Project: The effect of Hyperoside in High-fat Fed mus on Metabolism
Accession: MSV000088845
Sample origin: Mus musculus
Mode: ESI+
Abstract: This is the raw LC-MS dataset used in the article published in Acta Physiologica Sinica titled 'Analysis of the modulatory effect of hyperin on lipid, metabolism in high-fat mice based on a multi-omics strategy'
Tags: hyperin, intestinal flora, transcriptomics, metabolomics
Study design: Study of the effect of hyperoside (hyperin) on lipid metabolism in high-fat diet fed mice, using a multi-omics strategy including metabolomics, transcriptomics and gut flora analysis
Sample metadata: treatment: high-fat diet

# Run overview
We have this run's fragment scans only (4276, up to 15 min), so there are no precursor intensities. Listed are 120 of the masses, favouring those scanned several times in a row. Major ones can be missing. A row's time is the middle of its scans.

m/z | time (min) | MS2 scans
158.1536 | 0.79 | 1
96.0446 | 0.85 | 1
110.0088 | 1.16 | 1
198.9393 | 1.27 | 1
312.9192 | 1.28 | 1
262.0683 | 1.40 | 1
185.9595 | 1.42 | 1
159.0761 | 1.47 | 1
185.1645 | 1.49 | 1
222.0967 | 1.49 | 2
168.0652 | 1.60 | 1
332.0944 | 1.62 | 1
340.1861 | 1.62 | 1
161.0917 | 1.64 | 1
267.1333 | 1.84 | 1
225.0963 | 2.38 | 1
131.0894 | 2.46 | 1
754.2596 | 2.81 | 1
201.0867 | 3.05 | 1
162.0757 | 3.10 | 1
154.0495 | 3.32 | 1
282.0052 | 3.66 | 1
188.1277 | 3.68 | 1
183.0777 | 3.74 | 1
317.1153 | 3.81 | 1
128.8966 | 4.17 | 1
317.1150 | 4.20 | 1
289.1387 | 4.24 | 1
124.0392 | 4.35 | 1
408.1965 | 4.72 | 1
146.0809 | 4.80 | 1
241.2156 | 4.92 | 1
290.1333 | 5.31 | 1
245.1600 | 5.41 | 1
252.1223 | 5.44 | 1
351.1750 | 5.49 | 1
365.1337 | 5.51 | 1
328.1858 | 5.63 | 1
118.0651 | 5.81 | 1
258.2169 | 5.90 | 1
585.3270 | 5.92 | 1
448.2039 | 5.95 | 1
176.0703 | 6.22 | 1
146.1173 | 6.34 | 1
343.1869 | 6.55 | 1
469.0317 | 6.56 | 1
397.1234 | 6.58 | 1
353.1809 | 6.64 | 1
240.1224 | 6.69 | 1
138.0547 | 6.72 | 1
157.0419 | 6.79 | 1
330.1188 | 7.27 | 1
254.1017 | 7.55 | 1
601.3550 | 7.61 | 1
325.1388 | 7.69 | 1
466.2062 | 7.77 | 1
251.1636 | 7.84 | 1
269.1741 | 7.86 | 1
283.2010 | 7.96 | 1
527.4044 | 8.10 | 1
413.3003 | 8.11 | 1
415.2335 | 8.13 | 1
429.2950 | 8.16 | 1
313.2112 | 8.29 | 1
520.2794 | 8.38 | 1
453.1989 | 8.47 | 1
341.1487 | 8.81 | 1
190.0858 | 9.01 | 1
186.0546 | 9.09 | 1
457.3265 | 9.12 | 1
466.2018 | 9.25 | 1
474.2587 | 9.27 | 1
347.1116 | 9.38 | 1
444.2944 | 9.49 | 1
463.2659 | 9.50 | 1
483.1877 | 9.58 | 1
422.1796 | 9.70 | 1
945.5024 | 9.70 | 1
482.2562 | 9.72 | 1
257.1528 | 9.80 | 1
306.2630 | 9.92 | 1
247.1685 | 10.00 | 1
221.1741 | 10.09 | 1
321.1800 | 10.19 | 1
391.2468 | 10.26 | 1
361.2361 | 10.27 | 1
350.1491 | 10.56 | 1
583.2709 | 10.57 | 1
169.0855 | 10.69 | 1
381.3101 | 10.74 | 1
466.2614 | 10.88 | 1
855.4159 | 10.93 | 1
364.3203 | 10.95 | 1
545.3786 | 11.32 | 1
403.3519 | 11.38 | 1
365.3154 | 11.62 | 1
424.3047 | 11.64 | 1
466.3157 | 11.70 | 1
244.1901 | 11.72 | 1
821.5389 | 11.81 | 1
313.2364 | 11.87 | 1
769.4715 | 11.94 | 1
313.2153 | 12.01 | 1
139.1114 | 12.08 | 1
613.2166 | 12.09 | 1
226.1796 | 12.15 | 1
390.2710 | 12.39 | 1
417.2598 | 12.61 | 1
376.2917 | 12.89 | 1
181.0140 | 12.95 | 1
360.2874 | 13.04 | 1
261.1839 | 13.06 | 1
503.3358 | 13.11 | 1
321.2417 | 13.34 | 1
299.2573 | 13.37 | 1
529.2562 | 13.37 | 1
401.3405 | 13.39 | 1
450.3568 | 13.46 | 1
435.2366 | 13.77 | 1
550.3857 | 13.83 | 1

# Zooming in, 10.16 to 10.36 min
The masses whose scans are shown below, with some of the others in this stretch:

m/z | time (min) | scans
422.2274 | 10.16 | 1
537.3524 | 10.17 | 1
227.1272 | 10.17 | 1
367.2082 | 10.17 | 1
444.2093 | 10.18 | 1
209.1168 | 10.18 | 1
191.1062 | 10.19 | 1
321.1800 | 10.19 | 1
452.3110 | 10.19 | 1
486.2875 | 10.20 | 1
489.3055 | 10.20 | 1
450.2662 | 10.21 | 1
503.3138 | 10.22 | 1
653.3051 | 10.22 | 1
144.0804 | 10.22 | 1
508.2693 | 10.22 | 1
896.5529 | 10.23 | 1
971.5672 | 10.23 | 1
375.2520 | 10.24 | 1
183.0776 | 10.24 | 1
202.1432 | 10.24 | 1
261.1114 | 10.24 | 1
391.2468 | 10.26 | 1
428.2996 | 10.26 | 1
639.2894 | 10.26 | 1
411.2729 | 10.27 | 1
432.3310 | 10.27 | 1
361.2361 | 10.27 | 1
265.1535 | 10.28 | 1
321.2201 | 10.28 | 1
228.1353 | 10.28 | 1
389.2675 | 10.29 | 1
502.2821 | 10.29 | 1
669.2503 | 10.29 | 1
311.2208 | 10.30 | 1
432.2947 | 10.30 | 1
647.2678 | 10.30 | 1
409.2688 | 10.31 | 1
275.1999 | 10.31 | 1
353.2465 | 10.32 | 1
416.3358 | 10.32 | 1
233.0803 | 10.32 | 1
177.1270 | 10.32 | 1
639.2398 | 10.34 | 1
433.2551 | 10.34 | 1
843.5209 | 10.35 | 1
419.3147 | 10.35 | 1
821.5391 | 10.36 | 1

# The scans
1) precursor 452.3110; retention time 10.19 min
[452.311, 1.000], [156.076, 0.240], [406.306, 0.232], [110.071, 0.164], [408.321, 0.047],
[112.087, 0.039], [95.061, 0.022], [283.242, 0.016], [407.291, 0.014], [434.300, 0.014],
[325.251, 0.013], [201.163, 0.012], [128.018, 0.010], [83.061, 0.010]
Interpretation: Likely formula C24H41N3O5 ([M+H]+, ion C24H42N3O5+).
Chance of each structure for C24H41N3O5 [M+H]+: 0.12 O=C(O)CCCCCCCCCCCCCCCCC(=O)NC(Cc1cnc[nH]1)C(=O)O (in silico) | 0.04 O=C(CCCCCCCC1OC1CCCCCCCCO)NC(Cc1cnc[nH]1)C(=O)O (in silico) | 0.84 not listed
Peak formulas, by exact mass: 452.311 C24H42N3O5+ precursor | 434.300 C24H40N3O4+ (H2O lost) | 408.321 C23H42N3O3+ (CO2 lost) | 407.291 C23H39N2O4+ (CH3NO lost) | 406.306 C23H40N3O3+ (CH2O2 lost) | 283.242 C21H31+ | 201.163 C15H21+ | 156.076 C6H10N3O2+ | 112.087 C5H10N3+ | 110.071 C5H8N3+ | 95.061 C5H7N2+ | 83.061 C4H7N2+

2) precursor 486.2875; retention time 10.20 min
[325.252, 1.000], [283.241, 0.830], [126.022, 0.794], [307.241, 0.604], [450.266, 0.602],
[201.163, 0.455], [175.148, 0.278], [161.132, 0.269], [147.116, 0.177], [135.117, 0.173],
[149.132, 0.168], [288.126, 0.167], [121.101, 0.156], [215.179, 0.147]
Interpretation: Level 2: C25H43NO6S | [M+H]+ | CC(CC(=O)NCCS(=O)(=O)O)C1CCC2C3C(O)CC4CC(O)CCC4(C)C3CCC12C Regioisomers cannot be ruled out by MS2.
Peak formulas, by exact mass: 450.266 C25H40NO4S+ (2 H2O lost) | 325.252 C23H33O+ | 307.241 C23H31+ | 288.126 C13H22NO4S+ | 283.241 C21H31+ | 215.179 C16H23+ | 201.163 C15H21+ | 175.148 C13H19+ | 161.132 C12H17+ | 149.132 C11H17+ | 147.116 C11H15+ | 135.117 C10H15+ | 126.022 C2H8NO3S+ | 121.101 C9H13+

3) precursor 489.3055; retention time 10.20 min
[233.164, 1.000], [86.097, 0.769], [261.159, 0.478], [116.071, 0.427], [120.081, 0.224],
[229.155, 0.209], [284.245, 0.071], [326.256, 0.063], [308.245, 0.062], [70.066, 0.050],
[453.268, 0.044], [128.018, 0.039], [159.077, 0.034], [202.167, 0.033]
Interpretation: Likely formula C26H40N4O5 ([M+H]+, ion C26H41N4O5+). Likely class: Polypeptides.
Chance of each structure for C26H40N4O5 [M+H]+: 0.09 CCC(C)C(N)C(=O)NC(Cc1ccccc1)C(=O)NC(C(=O)N1CCCC1C(=O)O)C(C)CC (in silico) | 0.03 CCC(C)C(N)C(=O)NC(Cc1ccccc1)C(=O)NC(CC(C)C)C(=O)N1CCCC1C(=O)O (in silico) | 0.03 CCC(C)C(NC(=O)C(Cc1ccccc1)NC(=O)C(N)CC(C)C)C(=O)N1CCCC1C(=O)O (in silico) | 0.85 not listed
Peak formulas, by exact mass: 261.159 C15H21N2O2+ | 233.164 C14H21N2O+ | 229.155 C11H21N2O3+ | 120.081 C8H10N+ | 116.071 C5H10NO2+ | 86.097 C5H12N+ | 70.066 C4H8N+

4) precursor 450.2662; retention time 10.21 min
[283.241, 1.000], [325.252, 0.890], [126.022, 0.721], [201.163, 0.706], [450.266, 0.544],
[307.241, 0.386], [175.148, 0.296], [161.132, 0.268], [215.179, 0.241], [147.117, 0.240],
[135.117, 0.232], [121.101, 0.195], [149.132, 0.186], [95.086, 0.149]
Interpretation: Appears at about the same time as scan 2, and the two masses fit one molecule, C25H43NO6S, as [M+H]+ there and [M+H-2H2O]+ here. That would make the ion C25H40NO4S+.
Peak formulas, by exact mass: 450.266 C25H40NO4S+ precursor | 325.252 C23H33O+ | 307.241 C23H31+ | 283.241 C21H31+ | 215.179 C16H23+ | 201.163 C15H21+ | 175.148 C13H19+ | 161.132 C12H17+ | 149.132 C11H17+ | 147.117 C11H15+ | 135.117 C10H15+ | 126.022 C2H8NO3S+ | 121.101 C9H13+ | 95.086 C7H11+

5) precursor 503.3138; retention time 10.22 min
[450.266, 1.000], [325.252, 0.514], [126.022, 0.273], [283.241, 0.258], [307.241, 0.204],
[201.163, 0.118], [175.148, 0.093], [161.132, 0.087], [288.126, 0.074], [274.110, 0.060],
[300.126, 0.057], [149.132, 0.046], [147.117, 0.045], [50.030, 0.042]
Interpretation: Appears at about the same time as scan 2, and together they fit one molecule, C25H43NO6S, as [M+H]+ there and [M+NH4]+ here. [M+NH4]+ of C25H43NO6S; probably CC(CC(=O)NCCS(=O)(=O)O)C1CCC2C3C(O)CC4CC(O)CCC4(C)C3CCC12C or a near isomer.
Chance of each structure for C25H43NO6S [M+NH4]+: 0.29 CC(CC(=O)NCCS(=O)(=O)O)C1CCC2C3C(O)CC4CC(O)CCC4(C)C3CCC12C | 0.08 CC(CC(=O)NCCS(=O)(=O)O)C1CCC2C1C(C)CC1C2C(O)CC2CC(O)CCC21C | 0.63 not listed
Peak formulas, by exact mass: 450.266 C25H40NO4S+ (2 H2O + NH3 lost) | 325.252 C23H33O+ | 300.126 C14H22NO4S+ | 288.126 C13H22NO4S+ | 201.163 C15H21+ | 175.148 C13H19+ | 161.132 C12H17+ | 149.132 C11H17+ | 147.117 C11H15+ | 126.022 C2H8NO3S+

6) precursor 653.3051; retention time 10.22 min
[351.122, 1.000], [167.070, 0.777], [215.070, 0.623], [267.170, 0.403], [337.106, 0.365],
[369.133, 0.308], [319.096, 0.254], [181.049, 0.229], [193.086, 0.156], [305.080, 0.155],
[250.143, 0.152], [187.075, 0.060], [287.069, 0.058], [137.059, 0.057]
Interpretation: Ranked ion formulas (unconfirmed): C35H45N2O10+ 0.20.

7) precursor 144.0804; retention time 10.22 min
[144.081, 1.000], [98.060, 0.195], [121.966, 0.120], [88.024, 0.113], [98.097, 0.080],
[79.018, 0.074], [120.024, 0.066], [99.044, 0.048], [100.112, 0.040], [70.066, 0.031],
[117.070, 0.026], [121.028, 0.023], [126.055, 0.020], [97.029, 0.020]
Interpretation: Tentative composition C10H10N+. This spectrum alone may not be enough to confirm it.

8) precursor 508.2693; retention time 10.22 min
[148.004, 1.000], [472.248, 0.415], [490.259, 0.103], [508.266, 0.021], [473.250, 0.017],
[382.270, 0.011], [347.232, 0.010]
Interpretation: Elutes with scan 2, and together they fit one molecule, C25H43NO6S, as [M+H]+ there and [M+Na]+ here. The ion is then C25H43NNaO6S+.
Chance of each structure for C25H43NO6S [M+Na]+: 0.06 CC(CC(=O)NCCS(=O)(=O)O)C1CCC2C3CCC4CC(O)CCC4(C)C3CC(O)C12C (in silico) | 0.06 CC(CC(=O)NCCS(=O)(=O)O)C1CCC2C1C(C)CC1C2C(O)CC2CC(O)CCC21C | 0.05 CC(CC(=O)NCCS(=O)(=O)O)C1CCC2C3C(O)CC4CC(O)CCC4(C)C3CCC12C | 0.83 not listed
Peak formulas, by exact mass: 508.266 C25H43NNaO6S+ precursor | 490.259 C25H41NNaO5S+ (H2O lost)

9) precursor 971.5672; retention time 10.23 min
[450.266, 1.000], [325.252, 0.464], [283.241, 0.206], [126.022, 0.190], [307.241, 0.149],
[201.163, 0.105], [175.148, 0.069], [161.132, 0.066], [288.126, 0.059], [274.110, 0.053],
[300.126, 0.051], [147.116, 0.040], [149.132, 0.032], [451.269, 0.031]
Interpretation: Elutes with scan 2, and the two masses fit one molecule, C25H43NO6S, as [M+H]+ there and [2M+H]+ here. So this ion is probably C50H87N2O12S2+.
Peak formulas, by exact mass: 325.252 C23H33O+ | 288.126 C13H22NO4S+ | 283.241 C21H31+ | 201.163 C15H21+ | 175.148 C13H19+ | 161.132 C12H17+ | 147.116 C11H15+ | 126.022 C2H8NO3S+

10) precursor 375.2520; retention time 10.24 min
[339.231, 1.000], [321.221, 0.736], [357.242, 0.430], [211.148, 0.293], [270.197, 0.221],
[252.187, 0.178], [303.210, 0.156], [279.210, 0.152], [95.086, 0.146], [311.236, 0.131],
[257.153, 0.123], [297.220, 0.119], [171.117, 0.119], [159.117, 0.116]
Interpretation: The ion is C23H35O4+. Likely class: Steroids and steroid derivatives.
Chance of each structure: 0.22 CC(CC(=O)O)C1CCC2C3C(=O)CC4CC(O)CCC4(C)C3CC(O)C12C as [M+H-H2O]+ | 0.07 CC12CCC(O)CC1CCC1C2CC(O)C2(C)C(C3=CC(=O)OC3)CCC12 as [M+H]+ | 0.04 Digitoxigenin, CC12CCC(O)CC1CCC1C2CCC2(C)C(C3=CC(=O)OC3)CCC12O as [M+H]+ | 0.03 CC12CCC(O)CC1CC(=O)C1C2CC(O)C2(C)C(CCCC(=O)O)CCC12 as [M+H-H2O]+ | 0.64 not listed
Peak formulas, by exact mass: 357.242 C23H33O3+ (H2O lost) | 339.231 C23H31O2+ (2 H2O lost) | 321.221 C23H29O+ (3 H2O lost) | 311.236 C22H31O+ (CH2O2 + H2O lost) | 303.210 C23H27+ | 297.220 C21H29O+ (C2H6O3 lost) | 279.210 C21H27+ | 270.197 C19H26O+• | 257.153 C17H21O2+ | 252.187 C19H24+• | 211.148 C16H19+ | 171.117 C13H15+ | 159.117 C12H15+ | 95.086 C7H11+

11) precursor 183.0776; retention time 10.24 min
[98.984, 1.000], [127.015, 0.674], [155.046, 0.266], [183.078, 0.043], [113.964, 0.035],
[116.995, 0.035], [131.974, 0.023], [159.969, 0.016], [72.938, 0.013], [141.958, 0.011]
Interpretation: C6H15O4P, seen as [M+H]+; assigned to Triethyl phosphate, CCOP(=O)(OCC)OCC. Likely class: Organic phosphoric acids and derivatives.
Chance of each structure for C6H15O4P [M+H]+: 0.98 Triethyl phosphate, CCOP(=O)(OCC)OCC | 0.02 not listed
Peak formulas, by exact mass: 183.078 C6H16O4P+ precursor | 155.046 C4H12O4P+ (C2H4 lost) | 127.015 C2H8O4P+ (C4H8 lost) | 98.984 H4O4P+ (C6H12 lost)

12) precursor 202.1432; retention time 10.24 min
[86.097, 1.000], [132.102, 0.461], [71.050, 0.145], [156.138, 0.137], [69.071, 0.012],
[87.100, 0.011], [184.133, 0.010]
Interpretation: Likely formula C10H19NO3 ([M+H]+, ion C10H20NO3+). Likely class: Carboxylic acids and derivatives.
Peak formulas, by exact mass: 156.138 C9H18NO+ (CH2O2 lost) | 132.102 C6H14NO2+ (C4H6O lost) | 86.097 C5H12N+ | 71.050 C4H7O+

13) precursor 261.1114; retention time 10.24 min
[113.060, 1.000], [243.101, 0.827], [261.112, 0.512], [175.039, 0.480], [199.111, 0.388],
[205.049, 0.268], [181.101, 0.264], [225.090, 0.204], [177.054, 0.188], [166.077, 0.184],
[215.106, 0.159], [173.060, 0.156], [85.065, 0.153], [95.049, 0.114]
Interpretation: The ion is C15H17O4+.
Peak formulas, by exact mass: 261.112 C15H17O4+ precursor | 243.101 C15H15O3+ (H2O lost) | 225.090 C15H13O2+ (2 H2O lost) | 215.106 C14H15O2+ (CH2O2 lost) | 205.049 C11H9O4+ (C4H8 lost) | 199.111 C14H15O+ (CH2O3 lost) | 181.101 C14H13+ (CH4O4 lost) | 177.054 C10H9O3+ (C5H8O lost) | 175.039 C10H7O3+ (C5H10O lost) | 173.060 C11H9O2+ (C4H8O2 lost) | 166.077 C13H10+• | 113.060 C6H9O2+ | 95.049 C6H7O+ | 85.065 C5H9O+

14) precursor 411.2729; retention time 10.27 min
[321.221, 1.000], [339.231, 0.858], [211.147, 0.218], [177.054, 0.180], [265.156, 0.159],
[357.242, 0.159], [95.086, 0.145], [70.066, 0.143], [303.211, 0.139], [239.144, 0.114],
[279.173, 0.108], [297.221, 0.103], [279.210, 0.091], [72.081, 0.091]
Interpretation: Mass differences fit 3 H2O to 357.242. Small ions: 95.086 C7H11+, 72.081 C4H10N+.

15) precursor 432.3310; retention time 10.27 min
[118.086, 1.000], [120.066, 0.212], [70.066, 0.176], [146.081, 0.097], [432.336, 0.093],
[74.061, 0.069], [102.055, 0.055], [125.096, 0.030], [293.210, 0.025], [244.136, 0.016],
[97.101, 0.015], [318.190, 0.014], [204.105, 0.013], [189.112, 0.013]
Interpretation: Ranked ion formulas (unconfirmed): C23H46NO6+ 0.71. If C23H46NO6+: assigned ions: 146.081 C6H12NO3+, 120.066 C4H10NO3+, 118.086 C5H12NO2+, 102.055 C4H8NO2+, 74.061 C3H8NO+, 70.066 C4H8N+.

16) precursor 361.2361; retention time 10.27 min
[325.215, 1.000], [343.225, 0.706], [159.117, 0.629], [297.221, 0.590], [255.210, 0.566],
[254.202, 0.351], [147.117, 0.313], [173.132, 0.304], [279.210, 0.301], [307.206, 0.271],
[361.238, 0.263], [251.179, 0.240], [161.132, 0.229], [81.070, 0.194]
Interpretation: The ion is C22H33O4+.
Peak formulas, by exact mass: 361.238 C22H33O4+ precursor | 325.215 C22H29O2+ (2 H2O lost) | 307.206 C22H27O+ (3 H2O lost) | 297.221 C21H29O+ (CH2O2 + H2O lost) | 279.210 C21H27+ | 255.210 C19H27+ | 251.179 C19H23+ | 173.132 C13H17+ | 161.132 C12H17+ | 159.117 C12H15+ | 147.117 C11H15+ | 81.070 C6H9+

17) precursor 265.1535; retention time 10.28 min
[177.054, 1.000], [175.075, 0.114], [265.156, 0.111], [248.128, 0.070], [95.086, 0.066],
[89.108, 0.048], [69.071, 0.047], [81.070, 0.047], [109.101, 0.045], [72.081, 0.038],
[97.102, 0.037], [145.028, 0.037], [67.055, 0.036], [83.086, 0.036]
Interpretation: C14H20N2O3, seen as [M+H]+; assigned to Feruloylputrescine, COc1cc(C=CC(=O)NCCCCN)ccc1O.
Chance of each structure for C14H20N2O3 [M+H]+: 0.90 Feruloylputrescine, COc1cc(C=CC(=O)NCCCCN)ccc1O | 0.10 not listed
Peak formulas, by exact mass: 265.156 C14H21N2O3+ precursor | 248.128 C14H18NO3+ (NH3 lost) | 177.054 C10H9O3+ feruloyl acylium | 175.075 C11H11O2+ (C3H10N2O lost) | 109.101 C8H13+ | 95.086 C7H11+ | 89.108 C4H13N2+ | 81.070 C6H9+ | 69.071 C5H9+

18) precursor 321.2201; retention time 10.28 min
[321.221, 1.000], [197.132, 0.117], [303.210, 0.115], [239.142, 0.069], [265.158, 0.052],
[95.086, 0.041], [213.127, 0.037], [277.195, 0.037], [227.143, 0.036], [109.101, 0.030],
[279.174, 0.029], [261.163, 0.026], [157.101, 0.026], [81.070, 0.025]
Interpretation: Tentative composition C23H29O+. May be an in-source fragment.
Peak formulas, by exact mass: 321.221 C23H29O+ precursor | 303.210 C23H27+ (H2O lost) | 279.174 C20H23O+ (C3H6 lost) | 277.195 C21H25+ (C2H4O lost) | 265.158 C19H21O+ (C4H8 lost) | 261.163 C20H21+ (C3H8O lost) | 239.142 C17H19O+ (C6H10 lost) | 227.143 C16H19O+ (C7H10 lost) | 213.127 C15H17O+ | 197.132 C15H17+ | 157.101 C12H13+ | 109.101 C8H13+ | 95.086 C7H11+ | 81.070 C6H9+

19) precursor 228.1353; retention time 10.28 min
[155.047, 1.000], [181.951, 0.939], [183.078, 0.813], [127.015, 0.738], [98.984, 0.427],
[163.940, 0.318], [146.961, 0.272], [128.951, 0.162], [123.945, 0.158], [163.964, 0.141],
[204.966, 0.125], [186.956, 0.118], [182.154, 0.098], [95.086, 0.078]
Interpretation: Tentative composition C8H23NO4P+. This spectrum alone may not be enough to confirm it.
Chance of each structure for C8H19O4P [M+NH4]+: 0.29 butyl diethyl phosphate, CCCCOP(=O)(OCC)OCC | 0.71 not listed
Peak formulas, by exact mass: 183.078 C6H16O4P+ (C2H7N lost) | 155.047 C4H12O4P+ (C4H11N lost) | 127.015 C2H8O4P+ | 98.984 H4O4P+ | 95.086 C7H11+

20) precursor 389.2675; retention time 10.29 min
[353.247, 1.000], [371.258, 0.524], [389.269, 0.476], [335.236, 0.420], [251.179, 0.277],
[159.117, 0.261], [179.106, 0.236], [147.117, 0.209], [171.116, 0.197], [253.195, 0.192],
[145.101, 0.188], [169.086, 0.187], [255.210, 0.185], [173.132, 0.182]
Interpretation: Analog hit: a known compound | CC(C(O)CC(=O)O)C1CCC2C3C(O)CC4CC(O)CCC4(C)C3CCC12C | [M+H-H2O]+ | delta -2.0157 | -H2. That gives C24H37O4+. Treat the relationship as a lead only.
Peak formulas, by exact mass: 389.269 C24H37O4+ precursor | 371.258 C24H35O3+ (H2O lost) | 353.247 C24H33O2+ (2 H2O lost) | 335.236 C24H31O+ (3 H2O lost) | 255.210 C19H27+ | 253.195 C19H25+ | 179.106 C11H15O2+ | 173.132 C13H17+ | 171.116 C13H15+ | 169.086 C9H13O3+ | 159.117 C12H15+ | 147.117 C11H15+ | 145.101 C11H13+

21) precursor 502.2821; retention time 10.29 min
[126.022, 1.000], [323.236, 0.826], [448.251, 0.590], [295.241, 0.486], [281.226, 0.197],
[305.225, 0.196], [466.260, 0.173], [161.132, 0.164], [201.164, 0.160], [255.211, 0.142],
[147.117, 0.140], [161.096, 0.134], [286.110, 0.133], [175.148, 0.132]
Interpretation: Likely formula C25H43NO7S ([M+H]+, ion C25H44NO7S+). Likely class: Steroids and steroid derivatives.
Chance of each structure for C25H43NO7S [M+H]+: 0.12 CC(CC(=O)NCCS(=O)(=O)O)C1CCC2C3C(O)C(O)C4CC(O)CCC4(C)C3CCC12C (in silico) | 0.88 not listed
Peak formulas, by exact mass: 448.251 C25H38NO4S+ (3 H2O lost) | 323.236 C23H31O+ | 295.241 C22H31+ | 286.110 C13H20NO4S+ | 255.211 C19H27+ | 201.164 C15H21+ | 175.148 C13H19+ | 161.132 C12H17+ | 161.096 C11H13O+ | 147.117 C11H15+ | 126.022 C2H8NO3S+

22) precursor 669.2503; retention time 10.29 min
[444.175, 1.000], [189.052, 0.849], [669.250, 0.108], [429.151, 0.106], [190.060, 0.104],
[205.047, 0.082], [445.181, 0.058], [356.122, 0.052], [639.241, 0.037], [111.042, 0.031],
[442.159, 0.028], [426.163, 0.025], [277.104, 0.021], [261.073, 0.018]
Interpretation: Likely formula C33H42O13 ([M+Na]+, ion C33H42NaO13+). Another ion of the same compound would help confirm this.
Peak formulas, by exact mass: 669.250 C33H42NaO13+ precursor | 444.175 C22H29NaO8+• | 429.151 C21H26NaO8+ | 205.047 C9H10NaO4+ | 190.060 C9H11NaO3+• | 189.052 C9H10NaO3+

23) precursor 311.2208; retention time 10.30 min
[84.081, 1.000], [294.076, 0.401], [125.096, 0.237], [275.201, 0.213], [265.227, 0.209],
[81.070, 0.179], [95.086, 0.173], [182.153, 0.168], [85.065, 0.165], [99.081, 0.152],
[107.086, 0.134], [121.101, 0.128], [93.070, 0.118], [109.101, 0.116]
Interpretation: Mass differences fit 2 H2O to 275.201. Small ions: 125.096 C8H13O+, 121.101 C9H13+, 109.101 C8H13+, 107.086 C8H11+, 99.081 C6H11O+, 95.086 C7H11+, 93.070 C7H9+, 85.065 C5H9O+, 84.081 C5H10N+, 81.070 C6H9+.

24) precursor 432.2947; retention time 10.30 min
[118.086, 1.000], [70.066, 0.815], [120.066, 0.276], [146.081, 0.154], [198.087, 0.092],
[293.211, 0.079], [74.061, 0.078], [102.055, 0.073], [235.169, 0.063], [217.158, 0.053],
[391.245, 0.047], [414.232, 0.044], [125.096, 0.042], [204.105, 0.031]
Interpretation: Small ions: 146.081 C6H12NO3+, 120.066 C4H10NO3+, 118.086 C5H12NO2+, 102.055 C4H8NO2+.

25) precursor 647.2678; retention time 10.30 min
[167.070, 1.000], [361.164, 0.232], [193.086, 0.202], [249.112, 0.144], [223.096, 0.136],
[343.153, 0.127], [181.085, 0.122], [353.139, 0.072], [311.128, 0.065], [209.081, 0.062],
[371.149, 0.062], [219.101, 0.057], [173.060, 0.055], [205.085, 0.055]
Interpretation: Appears at about the same time as scan 22, and together they fit one molecule, C33H42O13, as [M+Na]+ there and [M+H]+ here. The ion is then C33H43O13+.
Peak formulas, by exact mass: 371.149 C21H23O6+ | 361.164 C20H25O6+ | 353.139 C21H21O5+ | 343.153 C20H23O5+ | 311.128 C19H19O4+ | 249.112 C14H17O4+ | 223.096 C12H15O4+ | 219.101 C13H15O3+ | 209.081 C11H13O4+ | 205.085 C12H13O3+ | 193.086 C11H13O3+ | 181.085 C10H13O3+ | 173.060 C11H9O2+ | 167.070 C9H11O3+

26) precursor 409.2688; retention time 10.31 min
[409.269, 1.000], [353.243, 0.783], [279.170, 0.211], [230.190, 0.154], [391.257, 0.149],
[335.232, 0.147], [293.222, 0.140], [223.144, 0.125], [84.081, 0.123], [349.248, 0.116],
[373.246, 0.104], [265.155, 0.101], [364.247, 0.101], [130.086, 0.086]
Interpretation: Likely formula C22H36N2O5 ([M+H]+, ion C22H37N2O5+).
Peak formulas, by exact mass: 409.269 C22H37N2O5+ precursor | 364.247 C21H34NO4+ (CH3NO lost) | 353.243 C19H33N2O4+ (C3H4O lost) | 349.248 C20H33N2O3+ (C2H4O2 lost) | 335.232 C19H31N2O3+ (C3H6O2 lost) | 293.222 C17H29N2O2+ | 279.170 C15H23N2O3+ | 265.155 C14H21N2O3+ | 230.190 C16H24N+ | 223.144 C12H19N2O2+ | 130.086 C6H12NO2+ | 84.081 C5H10N+

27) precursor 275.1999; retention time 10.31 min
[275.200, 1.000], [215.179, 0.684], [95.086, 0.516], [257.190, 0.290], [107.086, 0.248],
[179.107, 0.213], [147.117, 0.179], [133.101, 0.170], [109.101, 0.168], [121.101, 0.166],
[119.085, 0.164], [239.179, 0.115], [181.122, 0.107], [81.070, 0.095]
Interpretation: The ion is C18H27O2+.
Peak formulas, by exact mass: 275.200 C18H27O2+ precursor | 257.190 C18H25O+ (H2O lost) | 239.179 C18H23+ (2 H2O lost) | 215.179 C16H23+ (C2H4O2 lost) | 181.122 C11H17O2+ (C7H10 lost) | 179.107 C11H15O2+ (C7H12 lost) | 147.117 C11H15+ | 133.101 C10H13+ | 121.101 C9H13+ | 119.085 C9H11+ | 109.101 C8H13+ | 107.086 C8H11+ | 95.086 C7H11+ | 81.070 C6H9+

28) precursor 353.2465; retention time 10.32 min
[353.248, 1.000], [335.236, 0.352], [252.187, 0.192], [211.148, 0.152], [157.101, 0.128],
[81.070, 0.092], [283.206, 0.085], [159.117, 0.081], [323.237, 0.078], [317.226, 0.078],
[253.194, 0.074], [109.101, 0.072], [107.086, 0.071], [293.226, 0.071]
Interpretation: The ion is C24H33O2+.
Peak formulas, by exact mass: 353.248 C24H33O2+ precursor | 335.236 C24H31O+ (H2O lost) | 323.237 C23H31O+ (CH2O lost) | 317.226 C24H29+ (2 H2O lost) | 293.226 C22H29+ (C2H4O2 lost) | 283.206 C20H27O+ (C4H6O lost) | 253.194 C19H25+ | 252.187 C19H24+• | 211.148 C16H19+ | 159.117 C12H15+ | 157.101 C12H13+ | 109.101 C8H13+ | 107.086 C8H11+ | 81.070 C6H9+

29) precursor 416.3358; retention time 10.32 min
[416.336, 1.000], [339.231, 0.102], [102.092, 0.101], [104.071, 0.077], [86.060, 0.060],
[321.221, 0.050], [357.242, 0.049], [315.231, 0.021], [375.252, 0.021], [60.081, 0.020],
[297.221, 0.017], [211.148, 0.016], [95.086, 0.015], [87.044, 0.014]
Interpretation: Small ions: 104.071 C4H10NO2+, 102.092 C5H12NO+, 95.086 C7H11+, 87.044 C4H7O2+, 86.060 C4H8NO+.

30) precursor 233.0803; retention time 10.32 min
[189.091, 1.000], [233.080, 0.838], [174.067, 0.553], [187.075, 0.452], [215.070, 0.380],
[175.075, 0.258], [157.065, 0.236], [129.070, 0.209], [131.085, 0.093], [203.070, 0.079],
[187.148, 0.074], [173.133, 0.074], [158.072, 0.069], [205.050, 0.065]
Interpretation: The ion is C13H13O4+.
Peak formulas, by exact mass: 233.080 C13H13O4+ precursor | 215.070 C13H11O3+ (H2O lost) | 205.050 C11H9O4+ (C2H4 lost) | 203.070 C12H11O3+ (CH2O lost) | 189.091 C12H13O2+ (CO2 lost) | 187.075 C12H11O2+ (CH2O2 lost) | 175.075 C11H11O2+ (C2H2O2 lost) | 174.067 C11H10O2+• | 157.065 C11H9O+ (C2H4O3 lost) | 131.085 C10H11+ | 129.070 C10H9+

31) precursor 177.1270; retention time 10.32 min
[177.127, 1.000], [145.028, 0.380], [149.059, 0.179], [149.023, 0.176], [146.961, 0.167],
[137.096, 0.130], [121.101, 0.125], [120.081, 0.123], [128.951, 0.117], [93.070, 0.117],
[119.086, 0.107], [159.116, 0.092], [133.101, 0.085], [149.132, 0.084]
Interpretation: Mass differences fit H2O to 159.116, CO to 149.132. Small ions: 159.116 C12H15+, 149.132 C11H17+, 137.096 C9H13O+, 133.101 C10H13+, 121.101 C9H13+, 120.081 C8H10N+, 119.086 C9H11+.

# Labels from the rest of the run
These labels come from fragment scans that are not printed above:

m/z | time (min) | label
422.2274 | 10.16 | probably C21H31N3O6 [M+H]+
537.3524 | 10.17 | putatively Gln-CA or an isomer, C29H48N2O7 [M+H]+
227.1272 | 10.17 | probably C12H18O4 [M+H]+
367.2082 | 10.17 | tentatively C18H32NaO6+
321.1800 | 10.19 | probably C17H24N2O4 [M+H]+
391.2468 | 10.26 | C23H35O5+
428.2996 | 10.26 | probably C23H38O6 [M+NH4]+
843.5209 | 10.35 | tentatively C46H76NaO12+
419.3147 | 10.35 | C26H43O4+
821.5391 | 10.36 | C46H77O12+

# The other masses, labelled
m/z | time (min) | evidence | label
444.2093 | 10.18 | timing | probably [M+Na]+ of the molecule that gives 422.2274 (C21H31N3O6)
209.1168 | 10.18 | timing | probably [M+H-H2O]+ of the molecule that gives 227.1272 (C12H18O4)
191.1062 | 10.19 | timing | probably [M+H-2H2O]+ of the molecule that gives 227.1272 (C12H18O4)
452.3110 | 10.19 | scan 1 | probably C24H41N3O5 [M+H]+
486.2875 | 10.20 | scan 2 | putatively CC(CC(=O)NCCS(=O)(=O)O)C1CCC2C3C(O)CC4CC(O)CCC4(C)C3CCC12C, C25H43NO6S [M+H]+
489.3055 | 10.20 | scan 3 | probably C26H40N4O5 [M+H]+
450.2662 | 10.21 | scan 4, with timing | probably [M+H-2H2O]+ of the molecule that gives 486.2875 (C25H43NO6S)
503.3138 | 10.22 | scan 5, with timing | probably [M+NH4]+ of the molecule that gives 486.2875 (C25H43NO6S)
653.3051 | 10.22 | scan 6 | unlabelled
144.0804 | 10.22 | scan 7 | tentatively C10H10N+
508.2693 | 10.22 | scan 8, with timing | probably [M+Na]+ of the molecule that gives 486.2875 (C25H43NO6S)
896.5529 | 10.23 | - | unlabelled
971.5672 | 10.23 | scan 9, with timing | probably [2M+H]+ of the molecule that gives 486.2875 (C25H43NO6S)
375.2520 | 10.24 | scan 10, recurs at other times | C23H35O4+ (perhaps background, or a peak's tail)
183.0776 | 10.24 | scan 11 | Triethyl phosphate, C6H15O4P [M+H]+, usually a lab contaminant
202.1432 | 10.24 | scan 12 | probably C10H19NO3 [M+H]+
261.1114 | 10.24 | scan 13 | C15H17O4+
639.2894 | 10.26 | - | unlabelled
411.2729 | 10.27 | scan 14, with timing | probably [M+H]+ of the molecule that gives 428.2996 (C23H38O6)
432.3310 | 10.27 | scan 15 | unlabelled
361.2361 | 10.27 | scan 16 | C22H33O4+
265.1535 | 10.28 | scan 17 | Feruloylputrescine, C14H20N2O3 [M+H]+
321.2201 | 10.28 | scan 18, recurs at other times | tentatively C23H29O+ (perhaps background, or a peak's tail)
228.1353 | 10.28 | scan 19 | tentatively C8H23NO4P+
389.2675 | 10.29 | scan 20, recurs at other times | C24H37O4+ (perhaps background, or a peak's tail)
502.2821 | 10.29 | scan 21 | probably C25H43NO7S [M+H]+
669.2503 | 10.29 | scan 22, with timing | probably [M+Na]+ of the molecule that gives 647.2678 (C33H42O13)
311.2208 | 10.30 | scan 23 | unlabelled
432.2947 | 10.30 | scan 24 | unlabelled
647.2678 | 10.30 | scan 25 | probably C33H42O13 [M+H]+
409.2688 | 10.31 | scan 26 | probably C22H36N2O5 [M+H]+
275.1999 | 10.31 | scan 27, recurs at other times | C18H27O2+ (perhaps background, or a peak's tail)
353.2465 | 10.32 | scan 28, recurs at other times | C24H33O2+ (perhaps background, or a peak's tail)
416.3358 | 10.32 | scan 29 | unlabelled
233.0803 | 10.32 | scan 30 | C13H13O4+
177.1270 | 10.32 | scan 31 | unlabelled
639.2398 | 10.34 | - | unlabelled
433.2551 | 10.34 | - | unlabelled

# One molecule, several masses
- At 10.16 min, 2 masses probably come from one molecule, C21H31N3O6: 422.2274 [M+H]+ and 444.2093 [M+Na]+.
- At 10.17 min, 3 masses probably come from one molecule, C12H18O4: 227.1272 [M+H]+, 209.1168 [M+H-H2O]+ and 191.1062 [M+H-2H2O]+.
- At 10.20 min, 5 masses probably come from one molecule, putatively CC(CC(=O)NCCS(=O)(=O)O)C1CCC2C3C(O)CC4CC(O)CCC4(C)C3CCC12C (C25H43NO6S): 486.2875 [M+H]+, 508.2693 [M+Na]+, 503.3138 [M+NH4]+, 450.2662 [M+H-2H2O]+ and 971.5672 [2M+H]+.
- At 10.26 min, 2 masses probably come from one molecule, C23H38O6: 428.2996 [M+NH4]+ and 411.2729 [M+H]+.
- At 10.30 min, 2 masses probably come from one molecule, C33H42O13: 647.2678 [M+H]+ and 669.2503 [M+Na]+.